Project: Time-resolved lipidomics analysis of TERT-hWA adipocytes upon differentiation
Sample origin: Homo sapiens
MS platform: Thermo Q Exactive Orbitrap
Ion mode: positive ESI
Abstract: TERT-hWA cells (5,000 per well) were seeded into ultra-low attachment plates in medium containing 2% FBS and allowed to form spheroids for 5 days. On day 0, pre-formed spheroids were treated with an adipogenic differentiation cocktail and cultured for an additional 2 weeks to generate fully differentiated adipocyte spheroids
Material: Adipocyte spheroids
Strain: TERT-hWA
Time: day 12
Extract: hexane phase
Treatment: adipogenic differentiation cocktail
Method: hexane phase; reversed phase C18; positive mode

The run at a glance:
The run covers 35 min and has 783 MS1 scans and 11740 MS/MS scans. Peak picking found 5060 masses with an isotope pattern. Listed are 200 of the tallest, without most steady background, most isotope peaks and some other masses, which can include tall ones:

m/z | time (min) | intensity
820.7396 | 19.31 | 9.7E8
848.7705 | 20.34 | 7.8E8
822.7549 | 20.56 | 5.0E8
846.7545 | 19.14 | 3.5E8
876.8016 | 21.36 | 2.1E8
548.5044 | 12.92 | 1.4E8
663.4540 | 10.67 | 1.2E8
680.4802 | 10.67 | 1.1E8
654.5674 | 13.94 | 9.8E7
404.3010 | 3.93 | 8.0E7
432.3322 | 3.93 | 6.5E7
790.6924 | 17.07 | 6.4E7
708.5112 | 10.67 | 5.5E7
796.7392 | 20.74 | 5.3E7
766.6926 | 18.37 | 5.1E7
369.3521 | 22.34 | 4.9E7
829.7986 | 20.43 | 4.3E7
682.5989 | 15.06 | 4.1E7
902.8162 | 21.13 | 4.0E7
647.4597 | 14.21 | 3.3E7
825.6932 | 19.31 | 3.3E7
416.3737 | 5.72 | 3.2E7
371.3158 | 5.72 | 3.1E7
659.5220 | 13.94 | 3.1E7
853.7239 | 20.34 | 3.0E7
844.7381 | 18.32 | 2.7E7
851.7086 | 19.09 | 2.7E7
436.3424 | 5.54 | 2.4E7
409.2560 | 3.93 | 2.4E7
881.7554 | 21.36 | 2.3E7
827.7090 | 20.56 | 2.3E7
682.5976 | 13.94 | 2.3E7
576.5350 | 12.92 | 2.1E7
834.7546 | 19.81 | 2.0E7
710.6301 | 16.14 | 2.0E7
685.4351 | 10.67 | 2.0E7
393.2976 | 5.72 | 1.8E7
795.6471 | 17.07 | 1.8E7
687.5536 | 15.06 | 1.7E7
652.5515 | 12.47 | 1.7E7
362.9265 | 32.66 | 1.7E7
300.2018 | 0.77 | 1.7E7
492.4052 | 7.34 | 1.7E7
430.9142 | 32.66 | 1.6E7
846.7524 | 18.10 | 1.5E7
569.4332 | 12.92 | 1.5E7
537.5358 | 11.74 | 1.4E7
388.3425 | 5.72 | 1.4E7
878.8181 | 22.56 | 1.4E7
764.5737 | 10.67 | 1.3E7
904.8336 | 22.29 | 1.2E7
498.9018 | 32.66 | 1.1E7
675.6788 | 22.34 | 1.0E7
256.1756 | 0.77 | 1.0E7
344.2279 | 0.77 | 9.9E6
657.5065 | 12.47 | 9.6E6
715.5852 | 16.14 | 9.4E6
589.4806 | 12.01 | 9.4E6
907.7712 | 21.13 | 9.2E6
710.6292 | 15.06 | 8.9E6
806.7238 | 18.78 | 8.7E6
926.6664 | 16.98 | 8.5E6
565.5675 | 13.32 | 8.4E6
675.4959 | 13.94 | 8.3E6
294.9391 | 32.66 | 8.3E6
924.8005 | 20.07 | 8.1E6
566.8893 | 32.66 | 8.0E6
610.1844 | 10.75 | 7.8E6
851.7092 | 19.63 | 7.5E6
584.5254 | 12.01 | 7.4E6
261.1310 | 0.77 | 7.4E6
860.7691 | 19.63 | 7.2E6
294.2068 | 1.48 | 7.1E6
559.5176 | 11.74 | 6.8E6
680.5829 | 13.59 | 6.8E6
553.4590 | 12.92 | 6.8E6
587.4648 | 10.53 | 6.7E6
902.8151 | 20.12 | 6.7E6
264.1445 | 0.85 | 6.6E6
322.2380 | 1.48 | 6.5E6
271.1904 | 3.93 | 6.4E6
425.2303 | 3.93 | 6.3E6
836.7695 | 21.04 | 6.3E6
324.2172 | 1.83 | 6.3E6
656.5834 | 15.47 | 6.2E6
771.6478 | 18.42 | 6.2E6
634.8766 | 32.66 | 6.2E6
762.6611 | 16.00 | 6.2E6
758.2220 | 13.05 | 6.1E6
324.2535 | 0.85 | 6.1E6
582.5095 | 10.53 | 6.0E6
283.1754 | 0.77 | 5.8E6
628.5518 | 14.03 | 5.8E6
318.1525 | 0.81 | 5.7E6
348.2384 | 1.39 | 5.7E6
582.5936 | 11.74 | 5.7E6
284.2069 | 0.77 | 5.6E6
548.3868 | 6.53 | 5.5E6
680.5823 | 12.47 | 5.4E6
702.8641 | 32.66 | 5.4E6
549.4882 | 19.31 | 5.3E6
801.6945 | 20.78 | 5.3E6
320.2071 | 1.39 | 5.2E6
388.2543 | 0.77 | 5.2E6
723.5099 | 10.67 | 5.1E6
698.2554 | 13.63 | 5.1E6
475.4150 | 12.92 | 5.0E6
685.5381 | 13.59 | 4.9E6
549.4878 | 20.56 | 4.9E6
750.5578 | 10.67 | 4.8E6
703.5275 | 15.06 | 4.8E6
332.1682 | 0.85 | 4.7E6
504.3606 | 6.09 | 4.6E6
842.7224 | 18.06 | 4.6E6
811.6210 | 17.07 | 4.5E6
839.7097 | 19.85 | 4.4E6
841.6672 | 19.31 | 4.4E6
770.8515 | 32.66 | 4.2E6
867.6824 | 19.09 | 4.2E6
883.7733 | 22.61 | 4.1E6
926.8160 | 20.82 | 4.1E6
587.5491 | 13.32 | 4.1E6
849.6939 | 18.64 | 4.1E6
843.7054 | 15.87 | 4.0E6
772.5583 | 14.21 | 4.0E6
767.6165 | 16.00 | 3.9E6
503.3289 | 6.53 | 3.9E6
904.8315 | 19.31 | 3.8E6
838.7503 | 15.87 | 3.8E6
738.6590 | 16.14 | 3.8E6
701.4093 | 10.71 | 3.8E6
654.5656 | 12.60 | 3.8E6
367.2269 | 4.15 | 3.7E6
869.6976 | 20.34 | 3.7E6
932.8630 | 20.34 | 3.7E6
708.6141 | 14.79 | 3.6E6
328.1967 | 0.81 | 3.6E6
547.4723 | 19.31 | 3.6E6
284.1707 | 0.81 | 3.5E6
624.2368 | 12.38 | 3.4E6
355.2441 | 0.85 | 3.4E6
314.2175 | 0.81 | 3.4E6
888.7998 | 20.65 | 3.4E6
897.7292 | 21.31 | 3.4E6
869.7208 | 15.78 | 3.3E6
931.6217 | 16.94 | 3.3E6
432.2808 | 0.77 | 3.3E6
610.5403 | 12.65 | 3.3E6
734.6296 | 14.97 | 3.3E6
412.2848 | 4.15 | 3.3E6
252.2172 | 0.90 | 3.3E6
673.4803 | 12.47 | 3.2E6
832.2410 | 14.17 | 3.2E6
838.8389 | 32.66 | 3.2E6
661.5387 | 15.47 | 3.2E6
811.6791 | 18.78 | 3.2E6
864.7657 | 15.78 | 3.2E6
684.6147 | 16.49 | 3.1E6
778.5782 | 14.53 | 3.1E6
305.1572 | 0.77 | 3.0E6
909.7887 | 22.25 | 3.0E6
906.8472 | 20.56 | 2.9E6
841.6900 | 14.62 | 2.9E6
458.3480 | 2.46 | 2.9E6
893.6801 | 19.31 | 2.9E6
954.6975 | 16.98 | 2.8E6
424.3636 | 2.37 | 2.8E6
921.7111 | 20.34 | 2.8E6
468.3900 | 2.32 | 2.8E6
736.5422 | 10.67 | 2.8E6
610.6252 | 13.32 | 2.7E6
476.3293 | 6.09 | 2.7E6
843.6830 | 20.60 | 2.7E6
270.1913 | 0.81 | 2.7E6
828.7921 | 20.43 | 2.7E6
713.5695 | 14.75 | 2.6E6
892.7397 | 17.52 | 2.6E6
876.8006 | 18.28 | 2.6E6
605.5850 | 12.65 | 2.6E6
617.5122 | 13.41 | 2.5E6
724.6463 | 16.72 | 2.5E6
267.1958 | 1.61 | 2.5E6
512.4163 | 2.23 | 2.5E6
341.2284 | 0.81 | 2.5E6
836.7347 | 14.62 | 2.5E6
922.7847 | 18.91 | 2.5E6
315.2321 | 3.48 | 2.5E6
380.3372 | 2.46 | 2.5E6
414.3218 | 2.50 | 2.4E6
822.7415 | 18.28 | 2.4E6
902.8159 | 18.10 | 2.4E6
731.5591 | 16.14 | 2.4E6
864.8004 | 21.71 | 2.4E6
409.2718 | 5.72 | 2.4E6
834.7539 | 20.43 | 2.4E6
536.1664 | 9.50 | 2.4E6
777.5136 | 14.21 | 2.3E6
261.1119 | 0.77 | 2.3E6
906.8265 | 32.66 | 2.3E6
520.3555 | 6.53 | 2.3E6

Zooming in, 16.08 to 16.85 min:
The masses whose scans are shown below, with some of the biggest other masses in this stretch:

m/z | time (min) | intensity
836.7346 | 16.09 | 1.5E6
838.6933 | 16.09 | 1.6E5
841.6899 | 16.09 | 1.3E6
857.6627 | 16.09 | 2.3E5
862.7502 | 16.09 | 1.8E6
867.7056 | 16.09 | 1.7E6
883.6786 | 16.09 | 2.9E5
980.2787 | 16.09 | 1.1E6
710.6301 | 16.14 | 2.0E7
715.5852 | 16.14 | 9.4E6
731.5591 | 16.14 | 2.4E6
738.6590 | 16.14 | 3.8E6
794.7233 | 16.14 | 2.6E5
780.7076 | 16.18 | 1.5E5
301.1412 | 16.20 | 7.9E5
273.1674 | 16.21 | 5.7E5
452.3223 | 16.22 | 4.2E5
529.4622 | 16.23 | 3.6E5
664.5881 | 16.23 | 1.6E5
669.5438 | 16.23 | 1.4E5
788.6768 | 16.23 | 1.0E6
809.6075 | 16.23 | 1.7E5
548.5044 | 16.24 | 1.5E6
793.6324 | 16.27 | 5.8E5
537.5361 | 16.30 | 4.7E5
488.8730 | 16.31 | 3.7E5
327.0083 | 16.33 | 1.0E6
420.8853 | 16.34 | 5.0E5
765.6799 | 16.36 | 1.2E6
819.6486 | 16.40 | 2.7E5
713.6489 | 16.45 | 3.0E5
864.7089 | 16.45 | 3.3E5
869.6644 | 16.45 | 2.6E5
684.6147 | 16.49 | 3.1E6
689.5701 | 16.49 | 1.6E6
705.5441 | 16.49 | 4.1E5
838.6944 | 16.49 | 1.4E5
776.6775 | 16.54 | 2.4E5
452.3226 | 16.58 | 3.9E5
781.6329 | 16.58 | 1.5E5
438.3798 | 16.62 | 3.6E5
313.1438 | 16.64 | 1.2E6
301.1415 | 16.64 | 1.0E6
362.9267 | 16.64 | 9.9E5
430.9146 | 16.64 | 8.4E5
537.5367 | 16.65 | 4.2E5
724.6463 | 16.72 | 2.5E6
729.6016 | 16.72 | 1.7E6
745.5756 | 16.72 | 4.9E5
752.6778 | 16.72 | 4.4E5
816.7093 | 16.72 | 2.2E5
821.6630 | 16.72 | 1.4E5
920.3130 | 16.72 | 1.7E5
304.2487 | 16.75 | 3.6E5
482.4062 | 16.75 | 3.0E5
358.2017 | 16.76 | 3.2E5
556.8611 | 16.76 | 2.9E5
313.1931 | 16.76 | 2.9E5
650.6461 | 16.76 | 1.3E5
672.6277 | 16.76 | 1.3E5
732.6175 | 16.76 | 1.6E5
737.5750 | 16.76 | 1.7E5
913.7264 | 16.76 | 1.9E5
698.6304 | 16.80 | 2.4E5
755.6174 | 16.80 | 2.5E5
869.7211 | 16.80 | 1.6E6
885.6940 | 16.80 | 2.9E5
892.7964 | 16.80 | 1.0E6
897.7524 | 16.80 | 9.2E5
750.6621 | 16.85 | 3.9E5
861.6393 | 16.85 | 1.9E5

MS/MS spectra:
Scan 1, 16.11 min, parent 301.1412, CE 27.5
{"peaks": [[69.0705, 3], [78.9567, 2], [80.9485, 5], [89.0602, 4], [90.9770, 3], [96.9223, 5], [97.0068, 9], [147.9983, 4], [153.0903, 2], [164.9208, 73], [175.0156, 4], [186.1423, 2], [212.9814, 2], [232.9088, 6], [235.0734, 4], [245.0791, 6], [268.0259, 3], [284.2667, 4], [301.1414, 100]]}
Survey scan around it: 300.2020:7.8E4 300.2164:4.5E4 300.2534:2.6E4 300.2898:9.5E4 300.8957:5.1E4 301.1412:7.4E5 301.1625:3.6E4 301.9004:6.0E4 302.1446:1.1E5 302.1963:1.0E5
Ion formula probably C16H22NaO4+. This scan alone may not settle the call.

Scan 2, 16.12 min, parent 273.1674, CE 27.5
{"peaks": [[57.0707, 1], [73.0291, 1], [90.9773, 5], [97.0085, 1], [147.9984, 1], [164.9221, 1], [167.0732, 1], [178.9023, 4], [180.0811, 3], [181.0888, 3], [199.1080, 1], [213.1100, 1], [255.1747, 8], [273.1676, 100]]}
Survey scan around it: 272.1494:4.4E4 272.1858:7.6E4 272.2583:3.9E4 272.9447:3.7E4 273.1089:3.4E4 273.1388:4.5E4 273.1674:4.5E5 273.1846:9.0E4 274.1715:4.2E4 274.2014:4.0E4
The ion is C12H26NaO5+. Another ion of the same compound would help confirm this.

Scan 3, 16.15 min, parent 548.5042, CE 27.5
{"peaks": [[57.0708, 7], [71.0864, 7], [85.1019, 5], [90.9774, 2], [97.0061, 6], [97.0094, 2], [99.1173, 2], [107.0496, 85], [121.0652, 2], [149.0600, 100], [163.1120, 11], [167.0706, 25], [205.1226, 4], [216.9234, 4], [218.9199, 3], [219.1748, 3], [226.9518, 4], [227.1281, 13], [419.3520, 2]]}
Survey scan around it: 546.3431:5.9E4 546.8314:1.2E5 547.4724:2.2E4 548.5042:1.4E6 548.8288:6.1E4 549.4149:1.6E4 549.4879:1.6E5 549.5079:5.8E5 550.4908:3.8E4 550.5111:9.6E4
Likely Irganox 1076, CCCCCCCCCCCCCCCCCCOC(=O)CCc1cc(C(C)(C)C)c(O)c(C(C)(C)C)c1 or a close isomer (C35H62O3, [M+NH4]+).

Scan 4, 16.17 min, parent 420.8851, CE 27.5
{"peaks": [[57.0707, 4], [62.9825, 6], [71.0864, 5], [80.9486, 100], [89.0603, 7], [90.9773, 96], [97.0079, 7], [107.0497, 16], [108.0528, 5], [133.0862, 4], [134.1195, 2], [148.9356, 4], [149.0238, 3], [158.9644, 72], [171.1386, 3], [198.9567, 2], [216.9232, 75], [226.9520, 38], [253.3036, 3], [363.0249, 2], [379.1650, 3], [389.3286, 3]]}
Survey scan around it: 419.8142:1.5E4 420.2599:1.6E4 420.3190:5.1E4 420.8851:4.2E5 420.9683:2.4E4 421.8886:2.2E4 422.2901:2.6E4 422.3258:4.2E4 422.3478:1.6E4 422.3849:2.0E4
Reads as inorganic or metal-containing ion.

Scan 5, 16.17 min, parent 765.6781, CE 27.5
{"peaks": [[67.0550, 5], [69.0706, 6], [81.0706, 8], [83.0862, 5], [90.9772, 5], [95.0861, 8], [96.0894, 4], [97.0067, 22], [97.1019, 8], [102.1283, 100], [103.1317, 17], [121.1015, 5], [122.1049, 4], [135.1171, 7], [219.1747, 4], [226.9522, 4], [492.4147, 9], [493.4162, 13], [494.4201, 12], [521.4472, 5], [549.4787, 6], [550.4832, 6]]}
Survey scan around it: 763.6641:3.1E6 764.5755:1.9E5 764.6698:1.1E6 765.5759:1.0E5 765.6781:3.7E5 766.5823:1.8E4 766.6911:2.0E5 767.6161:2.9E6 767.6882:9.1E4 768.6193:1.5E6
Low-mass fragments fit 135.1171 C10H15+, 102.1283 C6H16N+, 97.1019 C7H13+, 95.0861 C7H11+, 81.0706 C6H9+.

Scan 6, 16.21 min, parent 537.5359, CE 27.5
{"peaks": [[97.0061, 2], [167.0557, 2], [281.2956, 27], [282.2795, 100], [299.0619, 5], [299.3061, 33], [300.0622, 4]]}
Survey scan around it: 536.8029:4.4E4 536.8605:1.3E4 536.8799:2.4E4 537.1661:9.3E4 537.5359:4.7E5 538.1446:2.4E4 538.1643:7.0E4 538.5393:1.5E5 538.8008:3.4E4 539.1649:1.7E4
Likely N-[2-(hexadecanoylamino)ethyl]hexadecanamide, CCCCCCCCCCCCCCCC(=O)NCCNC(=O)CCCCCCCCCCCCCCC or a close isomer (C34H68N2O2, [M+H]+).

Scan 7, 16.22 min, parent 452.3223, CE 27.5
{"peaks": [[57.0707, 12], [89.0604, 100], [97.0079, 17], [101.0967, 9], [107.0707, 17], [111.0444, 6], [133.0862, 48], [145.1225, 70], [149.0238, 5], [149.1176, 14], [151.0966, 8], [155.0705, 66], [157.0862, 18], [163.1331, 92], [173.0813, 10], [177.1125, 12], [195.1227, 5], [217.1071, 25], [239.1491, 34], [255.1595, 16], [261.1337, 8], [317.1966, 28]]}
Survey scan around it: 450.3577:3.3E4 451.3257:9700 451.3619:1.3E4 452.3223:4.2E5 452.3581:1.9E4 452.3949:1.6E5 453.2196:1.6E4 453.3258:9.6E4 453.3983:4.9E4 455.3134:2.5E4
Likely Bis[2-(2-butoxyethoxy)ethyl] hexandioate, CCCCOCCOCCOC(=O)CCCCC(=O)OCCOCCOCCCC (C22H42O8, [M+NH4]+).
Chance of each structure for C22H42O8 [M+NH4]+:
Bis[2-(2-butoxyethoxy)ethyl] hexandioate, CCCCOCCOCCOC(=O)CCCCC(=O)OCCOCCOCCCC (72%)
other (28%)

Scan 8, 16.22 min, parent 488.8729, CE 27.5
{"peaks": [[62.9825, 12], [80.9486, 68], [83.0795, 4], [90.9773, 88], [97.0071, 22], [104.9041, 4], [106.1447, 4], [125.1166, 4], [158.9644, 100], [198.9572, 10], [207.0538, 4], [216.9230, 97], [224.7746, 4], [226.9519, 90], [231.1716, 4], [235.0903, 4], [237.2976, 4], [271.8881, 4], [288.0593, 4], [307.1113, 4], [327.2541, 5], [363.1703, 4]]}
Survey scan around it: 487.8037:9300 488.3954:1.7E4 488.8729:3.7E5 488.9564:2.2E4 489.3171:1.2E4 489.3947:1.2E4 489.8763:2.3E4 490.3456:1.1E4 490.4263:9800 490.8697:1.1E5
Reads as inorganic or metal-containing ion.

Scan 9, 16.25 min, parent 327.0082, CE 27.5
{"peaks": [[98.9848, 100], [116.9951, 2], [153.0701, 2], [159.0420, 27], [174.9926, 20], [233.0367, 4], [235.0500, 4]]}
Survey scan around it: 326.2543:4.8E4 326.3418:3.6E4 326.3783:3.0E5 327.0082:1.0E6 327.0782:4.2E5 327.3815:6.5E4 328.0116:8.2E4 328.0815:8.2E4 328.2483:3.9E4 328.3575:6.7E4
Ion formula probably C9H19Cl3O4P+.

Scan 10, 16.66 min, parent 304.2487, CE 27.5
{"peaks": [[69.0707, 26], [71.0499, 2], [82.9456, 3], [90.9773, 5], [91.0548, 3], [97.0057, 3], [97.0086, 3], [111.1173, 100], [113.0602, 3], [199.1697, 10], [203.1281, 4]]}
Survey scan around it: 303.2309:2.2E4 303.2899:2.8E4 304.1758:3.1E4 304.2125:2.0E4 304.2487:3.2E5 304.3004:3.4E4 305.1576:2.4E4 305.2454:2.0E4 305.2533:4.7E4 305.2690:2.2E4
Likely 2,2,4-Trimethyl-1,3-pentadienol diisobutyrate, CC(C)C(=O)OCC(C)(C)C(OC(=O)C(C)C)C(C)C (C16H30O4, [M+NH4]+).
Chance of each structure for C16H30O4 [M+NH4]+:
2,2,4-Trimethyl-1,3-pentadienol diisobutyrate, CC(C)C(=O)OCC(C)(C)C(OC(=O)C(C)C)C(C)C (87%)
(3-butanoyloxy-2,2,4-trimethylpentyl) butanoate, CCCC(=O)OCC(C)(C)C(OC(=O)CCC)C(C)C (4%)
other (9%)

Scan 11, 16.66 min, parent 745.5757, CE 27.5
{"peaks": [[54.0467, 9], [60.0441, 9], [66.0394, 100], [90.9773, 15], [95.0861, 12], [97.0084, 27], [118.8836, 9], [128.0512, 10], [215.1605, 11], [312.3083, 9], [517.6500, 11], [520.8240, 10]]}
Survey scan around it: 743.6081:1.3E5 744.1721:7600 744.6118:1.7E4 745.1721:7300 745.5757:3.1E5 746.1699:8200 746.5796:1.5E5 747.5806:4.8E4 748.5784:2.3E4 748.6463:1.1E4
The ion is C44H82KO6+. Another ion of the same compound would help confirm this. Much of the strong signal is not assigned to this ion.

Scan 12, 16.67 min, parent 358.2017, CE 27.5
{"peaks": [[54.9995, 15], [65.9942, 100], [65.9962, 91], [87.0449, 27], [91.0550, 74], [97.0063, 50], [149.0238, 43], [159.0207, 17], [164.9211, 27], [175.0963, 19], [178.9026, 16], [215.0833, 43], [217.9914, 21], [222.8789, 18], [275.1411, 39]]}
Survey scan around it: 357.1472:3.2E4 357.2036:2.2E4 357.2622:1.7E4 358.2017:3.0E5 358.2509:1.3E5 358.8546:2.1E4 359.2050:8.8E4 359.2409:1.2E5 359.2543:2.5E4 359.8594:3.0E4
Ion formula probably C21H28NO4+. This scan alone may not settle the call.

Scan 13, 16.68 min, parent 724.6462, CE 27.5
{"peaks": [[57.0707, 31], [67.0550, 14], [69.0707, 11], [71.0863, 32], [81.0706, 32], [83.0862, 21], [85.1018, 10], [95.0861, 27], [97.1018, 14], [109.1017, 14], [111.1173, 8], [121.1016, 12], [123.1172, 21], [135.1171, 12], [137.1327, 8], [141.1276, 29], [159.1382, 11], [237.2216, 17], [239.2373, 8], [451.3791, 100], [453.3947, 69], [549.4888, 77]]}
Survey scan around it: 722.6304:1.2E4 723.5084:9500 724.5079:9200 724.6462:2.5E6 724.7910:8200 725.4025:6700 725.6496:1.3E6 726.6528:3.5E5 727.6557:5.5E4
Elutes with scan 11, and the two masses fit one molecule, C44H82O6, as [M+K]+ there and [M+NH4]+ here. Level 3: TG 41:1 | C44H82O6 | [M+NH4]+. Sum composition; the individual chains are not resolved.

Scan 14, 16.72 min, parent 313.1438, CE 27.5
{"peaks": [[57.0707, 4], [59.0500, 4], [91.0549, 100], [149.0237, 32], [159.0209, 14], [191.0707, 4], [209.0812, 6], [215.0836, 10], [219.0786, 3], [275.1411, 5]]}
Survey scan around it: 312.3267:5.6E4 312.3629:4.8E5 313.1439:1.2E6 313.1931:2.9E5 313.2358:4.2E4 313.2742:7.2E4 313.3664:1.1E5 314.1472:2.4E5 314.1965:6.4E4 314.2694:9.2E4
Likely Benzyl butyl phthalate, CCCCOC(=O)c1ccccc1C(=O)OCc1ccccc1 or a close isomer (C19H20O4, [M+H]+). Likely class: Benzene and substituted derivatives.

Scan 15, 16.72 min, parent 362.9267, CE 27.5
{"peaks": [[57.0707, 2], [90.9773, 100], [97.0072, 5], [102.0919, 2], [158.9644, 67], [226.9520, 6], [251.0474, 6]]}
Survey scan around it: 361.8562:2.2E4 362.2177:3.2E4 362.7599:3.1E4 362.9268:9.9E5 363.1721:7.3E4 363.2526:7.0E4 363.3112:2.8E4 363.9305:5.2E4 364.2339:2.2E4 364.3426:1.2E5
Reads as salt cluster ion.

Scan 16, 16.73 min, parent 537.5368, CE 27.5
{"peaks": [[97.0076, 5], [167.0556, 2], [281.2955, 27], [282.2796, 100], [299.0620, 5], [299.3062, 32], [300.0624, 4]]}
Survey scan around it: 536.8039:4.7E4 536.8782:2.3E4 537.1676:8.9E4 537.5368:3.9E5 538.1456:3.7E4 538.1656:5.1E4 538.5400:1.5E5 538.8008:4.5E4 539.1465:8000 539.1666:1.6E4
Likely N-[2-(hexadecanoylamino)ethyl]hexadecanamide, CCCCCCCCCCCCCCCC(=O)NCCNC(=O)CCCCCCCCCCCCCCC or a close isomer (C34H68N2O2, [M+H]+).

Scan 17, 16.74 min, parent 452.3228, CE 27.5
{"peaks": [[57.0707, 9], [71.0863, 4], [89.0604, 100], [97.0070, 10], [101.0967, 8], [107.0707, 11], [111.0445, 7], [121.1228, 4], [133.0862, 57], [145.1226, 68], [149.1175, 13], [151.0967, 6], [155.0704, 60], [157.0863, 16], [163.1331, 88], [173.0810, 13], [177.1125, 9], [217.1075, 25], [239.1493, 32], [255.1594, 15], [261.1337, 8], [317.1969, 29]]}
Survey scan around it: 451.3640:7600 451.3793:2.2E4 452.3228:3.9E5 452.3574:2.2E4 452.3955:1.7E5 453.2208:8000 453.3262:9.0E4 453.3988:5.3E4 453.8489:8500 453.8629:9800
Likely Bis[2-(2-butoxyethoxy)ethyl] hexandioate, CCCCOCCOCCOC(=O)CCCCC(=O)OCCOCCOCCCC (C22H42O8, [M+NH4]+).
Chance of each structure for C22H42O8 [M+NH4]+:
Bis[2-(2-butoxyethoxy)ethyl] hexandioate, CCCCOCCOCCOC(=O)CCCCC(=O)OCCOCCOCCCC (72%)
other (28%)

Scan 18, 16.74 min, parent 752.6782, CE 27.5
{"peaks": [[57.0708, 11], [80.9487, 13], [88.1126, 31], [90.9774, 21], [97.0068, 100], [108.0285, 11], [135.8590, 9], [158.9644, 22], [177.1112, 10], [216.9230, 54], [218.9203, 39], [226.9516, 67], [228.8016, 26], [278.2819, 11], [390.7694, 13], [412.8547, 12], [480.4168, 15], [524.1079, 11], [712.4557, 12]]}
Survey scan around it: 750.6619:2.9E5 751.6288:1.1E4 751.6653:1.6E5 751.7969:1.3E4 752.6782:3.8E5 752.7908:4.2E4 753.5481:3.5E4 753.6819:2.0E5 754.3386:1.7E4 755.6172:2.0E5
Low-mass fragments fit 88.1126 C5H14N+, 57.0708 C4H9+.

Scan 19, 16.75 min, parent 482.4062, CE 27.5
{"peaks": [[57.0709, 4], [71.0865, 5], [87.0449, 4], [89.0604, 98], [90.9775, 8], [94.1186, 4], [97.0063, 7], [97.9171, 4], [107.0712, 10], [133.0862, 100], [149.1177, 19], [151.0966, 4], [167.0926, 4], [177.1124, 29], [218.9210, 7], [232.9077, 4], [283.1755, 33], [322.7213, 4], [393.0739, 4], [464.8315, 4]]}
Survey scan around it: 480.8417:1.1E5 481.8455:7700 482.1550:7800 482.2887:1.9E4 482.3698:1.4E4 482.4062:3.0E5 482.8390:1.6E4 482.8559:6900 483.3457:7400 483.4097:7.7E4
Likely formula C25H52O7 ([M+NH4]+, ion C25H56NO7+).
Chance of each structure for C25H52O7 [M+NH4]+:
CCCCCCCCCCCCCOCCOCCOCCOCCOCCOCCO (27%)
CCCCCCCCCCCC(C)OCCOCCOCCOCCOCCOCCO (in silico) (8%)
other (65%)

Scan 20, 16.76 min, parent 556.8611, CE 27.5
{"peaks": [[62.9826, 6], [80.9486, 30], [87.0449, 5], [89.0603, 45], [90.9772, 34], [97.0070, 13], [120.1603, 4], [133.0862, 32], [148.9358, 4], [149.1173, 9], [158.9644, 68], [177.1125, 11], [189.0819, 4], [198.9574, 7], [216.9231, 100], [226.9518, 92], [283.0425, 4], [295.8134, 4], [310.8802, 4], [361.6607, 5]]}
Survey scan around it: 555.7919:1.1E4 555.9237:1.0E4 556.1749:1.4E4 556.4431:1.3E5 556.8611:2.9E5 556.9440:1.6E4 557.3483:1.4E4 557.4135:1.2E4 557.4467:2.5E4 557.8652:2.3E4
Reads as inorganic or metal-containing ion.

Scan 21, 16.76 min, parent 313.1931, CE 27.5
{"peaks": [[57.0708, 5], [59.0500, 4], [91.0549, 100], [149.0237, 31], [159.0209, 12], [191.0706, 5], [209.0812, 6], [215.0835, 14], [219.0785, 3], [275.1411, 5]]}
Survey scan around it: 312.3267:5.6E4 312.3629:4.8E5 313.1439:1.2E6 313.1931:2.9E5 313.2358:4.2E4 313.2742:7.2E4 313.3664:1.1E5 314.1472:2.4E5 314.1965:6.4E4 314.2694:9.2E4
Low-mass fragments fit 91.0549 C7H7+. Candidate ion formulas, none certain: C17H30O3P+, score 0.38. The spectrum may be mixed.

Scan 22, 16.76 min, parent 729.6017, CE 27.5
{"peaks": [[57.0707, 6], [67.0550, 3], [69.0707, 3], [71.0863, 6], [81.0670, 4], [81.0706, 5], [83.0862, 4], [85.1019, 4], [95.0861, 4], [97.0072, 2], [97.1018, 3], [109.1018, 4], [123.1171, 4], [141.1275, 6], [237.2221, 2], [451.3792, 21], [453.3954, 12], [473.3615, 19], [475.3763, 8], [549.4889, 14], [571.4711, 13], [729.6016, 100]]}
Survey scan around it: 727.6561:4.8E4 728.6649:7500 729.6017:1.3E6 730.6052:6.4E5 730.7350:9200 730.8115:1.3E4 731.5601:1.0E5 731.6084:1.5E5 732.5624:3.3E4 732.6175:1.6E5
Comes out with scan 13, and together they fit one molecule, C44H82O6, as [M+NH4]+ there and [M+Na]+ here. That would make the ion C44H82NaO6+.

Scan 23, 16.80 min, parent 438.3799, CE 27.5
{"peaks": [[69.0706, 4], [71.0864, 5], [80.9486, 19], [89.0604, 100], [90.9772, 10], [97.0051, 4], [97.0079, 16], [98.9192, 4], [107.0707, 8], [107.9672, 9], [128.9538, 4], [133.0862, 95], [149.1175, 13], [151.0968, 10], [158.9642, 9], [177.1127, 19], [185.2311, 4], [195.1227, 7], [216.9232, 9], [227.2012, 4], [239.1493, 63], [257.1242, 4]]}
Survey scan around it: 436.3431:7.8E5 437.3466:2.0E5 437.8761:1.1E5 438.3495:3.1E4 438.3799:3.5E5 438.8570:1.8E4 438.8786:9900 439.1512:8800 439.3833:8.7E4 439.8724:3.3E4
Likely formula C23H48O6 ([M+NH4]+, ion C23H52NO6+).

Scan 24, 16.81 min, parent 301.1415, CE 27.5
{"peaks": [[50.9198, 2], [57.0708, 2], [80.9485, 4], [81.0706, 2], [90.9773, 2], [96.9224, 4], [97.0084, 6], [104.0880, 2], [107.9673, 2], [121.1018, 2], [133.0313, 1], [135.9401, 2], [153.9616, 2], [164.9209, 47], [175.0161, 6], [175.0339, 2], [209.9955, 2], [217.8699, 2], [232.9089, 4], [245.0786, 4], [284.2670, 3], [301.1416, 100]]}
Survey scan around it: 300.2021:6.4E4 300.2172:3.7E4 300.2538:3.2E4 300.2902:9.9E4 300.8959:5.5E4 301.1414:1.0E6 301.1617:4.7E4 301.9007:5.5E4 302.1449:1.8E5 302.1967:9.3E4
The ion is C16H22NaO4+. Another ion of the same compound would help confirm this.

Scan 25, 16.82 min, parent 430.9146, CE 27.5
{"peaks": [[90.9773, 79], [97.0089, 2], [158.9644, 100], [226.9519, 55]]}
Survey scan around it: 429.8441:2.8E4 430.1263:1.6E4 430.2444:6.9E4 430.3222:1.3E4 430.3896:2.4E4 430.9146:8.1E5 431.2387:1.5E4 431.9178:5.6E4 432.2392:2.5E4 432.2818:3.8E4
Reads as salt cluster ion.

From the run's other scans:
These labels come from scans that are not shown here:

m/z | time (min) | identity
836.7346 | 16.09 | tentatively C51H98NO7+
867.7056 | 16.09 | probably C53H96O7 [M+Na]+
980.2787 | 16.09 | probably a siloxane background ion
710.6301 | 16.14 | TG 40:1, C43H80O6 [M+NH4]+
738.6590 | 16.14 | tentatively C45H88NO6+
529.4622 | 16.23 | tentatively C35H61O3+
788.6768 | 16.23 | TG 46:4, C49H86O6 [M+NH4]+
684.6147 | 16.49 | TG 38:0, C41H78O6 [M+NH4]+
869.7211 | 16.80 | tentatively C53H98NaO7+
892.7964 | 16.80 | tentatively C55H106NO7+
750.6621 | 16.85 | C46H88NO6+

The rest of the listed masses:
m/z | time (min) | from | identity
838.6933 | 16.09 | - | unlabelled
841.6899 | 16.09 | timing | probably [M+Na]+ of the molecule that gives 836.7346 (tentatively C51H94O7)
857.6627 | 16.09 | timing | probably [M+K]+ of the molecule that gives 836.7346 (tentatively C51H94O7)
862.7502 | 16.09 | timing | probably [M+NH4]+ of the molecule that gives 867.7056 (C53H96O7)
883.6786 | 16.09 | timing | probably [M+K]+ of the molecule that gives 867.7056 (C53H96O7)
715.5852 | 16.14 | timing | probably [M+Na]+ of the molecule that gives 710.6301 (TG 40:1)
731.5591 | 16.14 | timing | probably [M+K]+ of the molecule that gives 710.6301 (TG 40:1)
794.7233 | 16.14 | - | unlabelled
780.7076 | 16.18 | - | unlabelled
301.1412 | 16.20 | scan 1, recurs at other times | tentatively C16H22NaO4+ (perhaps background, or a peak's tail)
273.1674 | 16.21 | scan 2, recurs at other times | probably C12H26NaO5+ (perhaps background, or a peak's tail)
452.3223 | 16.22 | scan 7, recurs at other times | likely Bis[2-(2-butoxyethoxy)ethyl] hexandioate, C22H42O8 [M+NH4]+, usually a lab contaminant (perhaps background, or a peak's tail)
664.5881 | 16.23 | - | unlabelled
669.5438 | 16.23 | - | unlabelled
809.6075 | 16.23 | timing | probably [M+K]+ of the molecule that gives 788.6768 (TG 46:4)
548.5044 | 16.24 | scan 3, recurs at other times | likely Irganox 1076 or an isomer, C35H62O3 [M+NH4]+, usually a lab contaminant (perhaps background, or a peak's tail)
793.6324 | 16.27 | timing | probably [M+Na]+ of the molecule that gives 788.6768 (TG 46:4)
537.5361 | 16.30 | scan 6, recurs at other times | likely N-[2-(hexadecanoylamino)ethyl]hexadecanamide or an isomer, C34H68N2O2 [M+H]+, usually a lab contaminant (perhaps background, or a peak's tail)
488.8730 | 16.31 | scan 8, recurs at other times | probably an inorganic or metal-containing ion (perhaps background, or a peak's tail)
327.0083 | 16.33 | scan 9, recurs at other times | tentatively C9H19Cl3O4P+ (perhaps background, or a peak's tail)
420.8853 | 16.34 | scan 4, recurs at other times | probably an inorganic or metal-containing ion (perhaps background, or a peak's tail)
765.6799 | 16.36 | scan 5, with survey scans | probably an isotope peak of 764.6754
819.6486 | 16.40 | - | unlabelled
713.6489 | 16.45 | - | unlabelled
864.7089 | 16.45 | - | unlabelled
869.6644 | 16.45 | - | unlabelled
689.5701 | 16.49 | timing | probably [M+Na]+ of the molecule that gives 684.6147 (TG 38:0)
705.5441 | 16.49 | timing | probably [M+K]+ of the molecule that gives 684.6147 (TG 38:0)
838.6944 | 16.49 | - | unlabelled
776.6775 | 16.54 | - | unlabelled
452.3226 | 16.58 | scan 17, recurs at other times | likely Bis[2-(2-butoxyethoxy)ethyl] hexandioate, C22H42O8 [M+NH4]+, usually a lab contaminant (perhaps background, or a peak's tail)
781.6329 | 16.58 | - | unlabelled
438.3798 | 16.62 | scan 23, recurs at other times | probably C23H48O6 [M+NH4]+ (perhaps background, or a peak's tail)
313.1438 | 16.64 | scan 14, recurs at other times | likely Benzyl butyl phthalate or an isomer, C19H20O4 [M+H]+, usually a lab contaminant (perhaps background, or a peak's tail)
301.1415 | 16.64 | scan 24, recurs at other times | probably C16H22NaO4+ (perhaps background, or a peak's tail)
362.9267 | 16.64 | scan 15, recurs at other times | probably a salt cluster ion (perhaps background, or a peak's tail)
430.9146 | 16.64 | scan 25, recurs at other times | probably a salt cluster ion (perhaps background, or a peak's tail)
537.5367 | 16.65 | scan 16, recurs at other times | likely N-[2-(hexadecanoylamino)ethyl]hexadecanamide or an isomer, C34H68N2O2 [M+H]+, usually a lab contaminant (perhaps background, or a peak's tail)
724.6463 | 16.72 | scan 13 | TG 41:1, C44H82O6 [M+NH4]+
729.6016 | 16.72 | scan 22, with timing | probably [M+Na]+ of the molecule that gives 724.6463 (TG 41:1)
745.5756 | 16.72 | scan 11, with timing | probably [M+K]+ of the molecule that gives 724.6463 (TG 41:1)
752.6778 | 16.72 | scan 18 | unlabelled
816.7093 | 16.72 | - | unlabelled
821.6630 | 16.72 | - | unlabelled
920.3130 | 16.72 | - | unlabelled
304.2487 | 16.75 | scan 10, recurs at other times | likely 2,2,4-Trimethyl-1,3-pentadienol diisobutyrate, C16H30O4 [M+NH4]+, usually a lab contaminant (perhaps background, or a peak's tail)
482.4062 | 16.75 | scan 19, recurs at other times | probably C25H52O7 [M+NH4]+ (perhaps background, or a peak's tail)
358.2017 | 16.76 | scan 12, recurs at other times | tentatively C21H28NO4+ (perhaps background, or a peak's tail)
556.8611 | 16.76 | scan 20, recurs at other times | probably an inorganic or metal-containing ion (perhaps background, or a peak's tail)
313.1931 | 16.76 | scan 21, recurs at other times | unlabelled (perhaps background, or a peak's tail)
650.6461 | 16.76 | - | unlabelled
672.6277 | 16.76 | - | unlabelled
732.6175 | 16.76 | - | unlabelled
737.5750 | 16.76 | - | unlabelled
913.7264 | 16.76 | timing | probably [M+K]+ of the molecule that gives 892.7964 (tentatively C55H102O7)
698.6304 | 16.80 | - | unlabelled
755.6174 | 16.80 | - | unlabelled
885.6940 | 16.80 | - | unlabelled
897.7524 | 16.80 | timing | probably [M+Na]+ of the molecule that gives 892.7964 (tentatively C55H102O7)
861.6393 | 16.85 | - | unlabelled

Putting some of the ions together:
- At 16.09 min, 3 masses probably come from one molecule, C53H96O7: 867.7056 [M+Na]+, 862.7502 [M+NH4]+ and 883.6786 [M+K]+.
- At 16.09 min, 3 masses probably come from one molecule, C51H94O7: 836.7346 [M+NH4]+, 841.6899 [M+Na]+ and 857.6627 [M+K]+.
- At 16.14 min, 3 masses probably come from one molecule, TG 40:1 (C43H80O6): 710.6301 [M+NH4]+, 715.5852 [M+Na]+ and 731.5591 [M+K]+.
- At 16.23 min, 3 masses probably come from one molecule, TG 46:4 (C49H86O6): 788.6768 [M+NH4]+, 793.6324 [M+Na]+ and 809.6075 [M+K]+.
- At 16.49 min, 3 masses probably come from one molecule, TG 38:0 (C41H78O6): 684.6147 [M+NH4]+, 689.5701 [M+Na]+ and 705.5441 [M+K]+.
- At 16.72 min, 3 masses probably come from one molecule, TG 41:1 (C44H82O6): 724.6463 [M+NH4]+, 729.6016 [M+Na]+ and 745.5756 [M+K]+.
- At 16.80 min, 3 masses probably come from one molecule, C55H102O7: 892.7964 [M+NH4]+, 897.7524 [M+Na]+ and 913.7264 [M+K]+.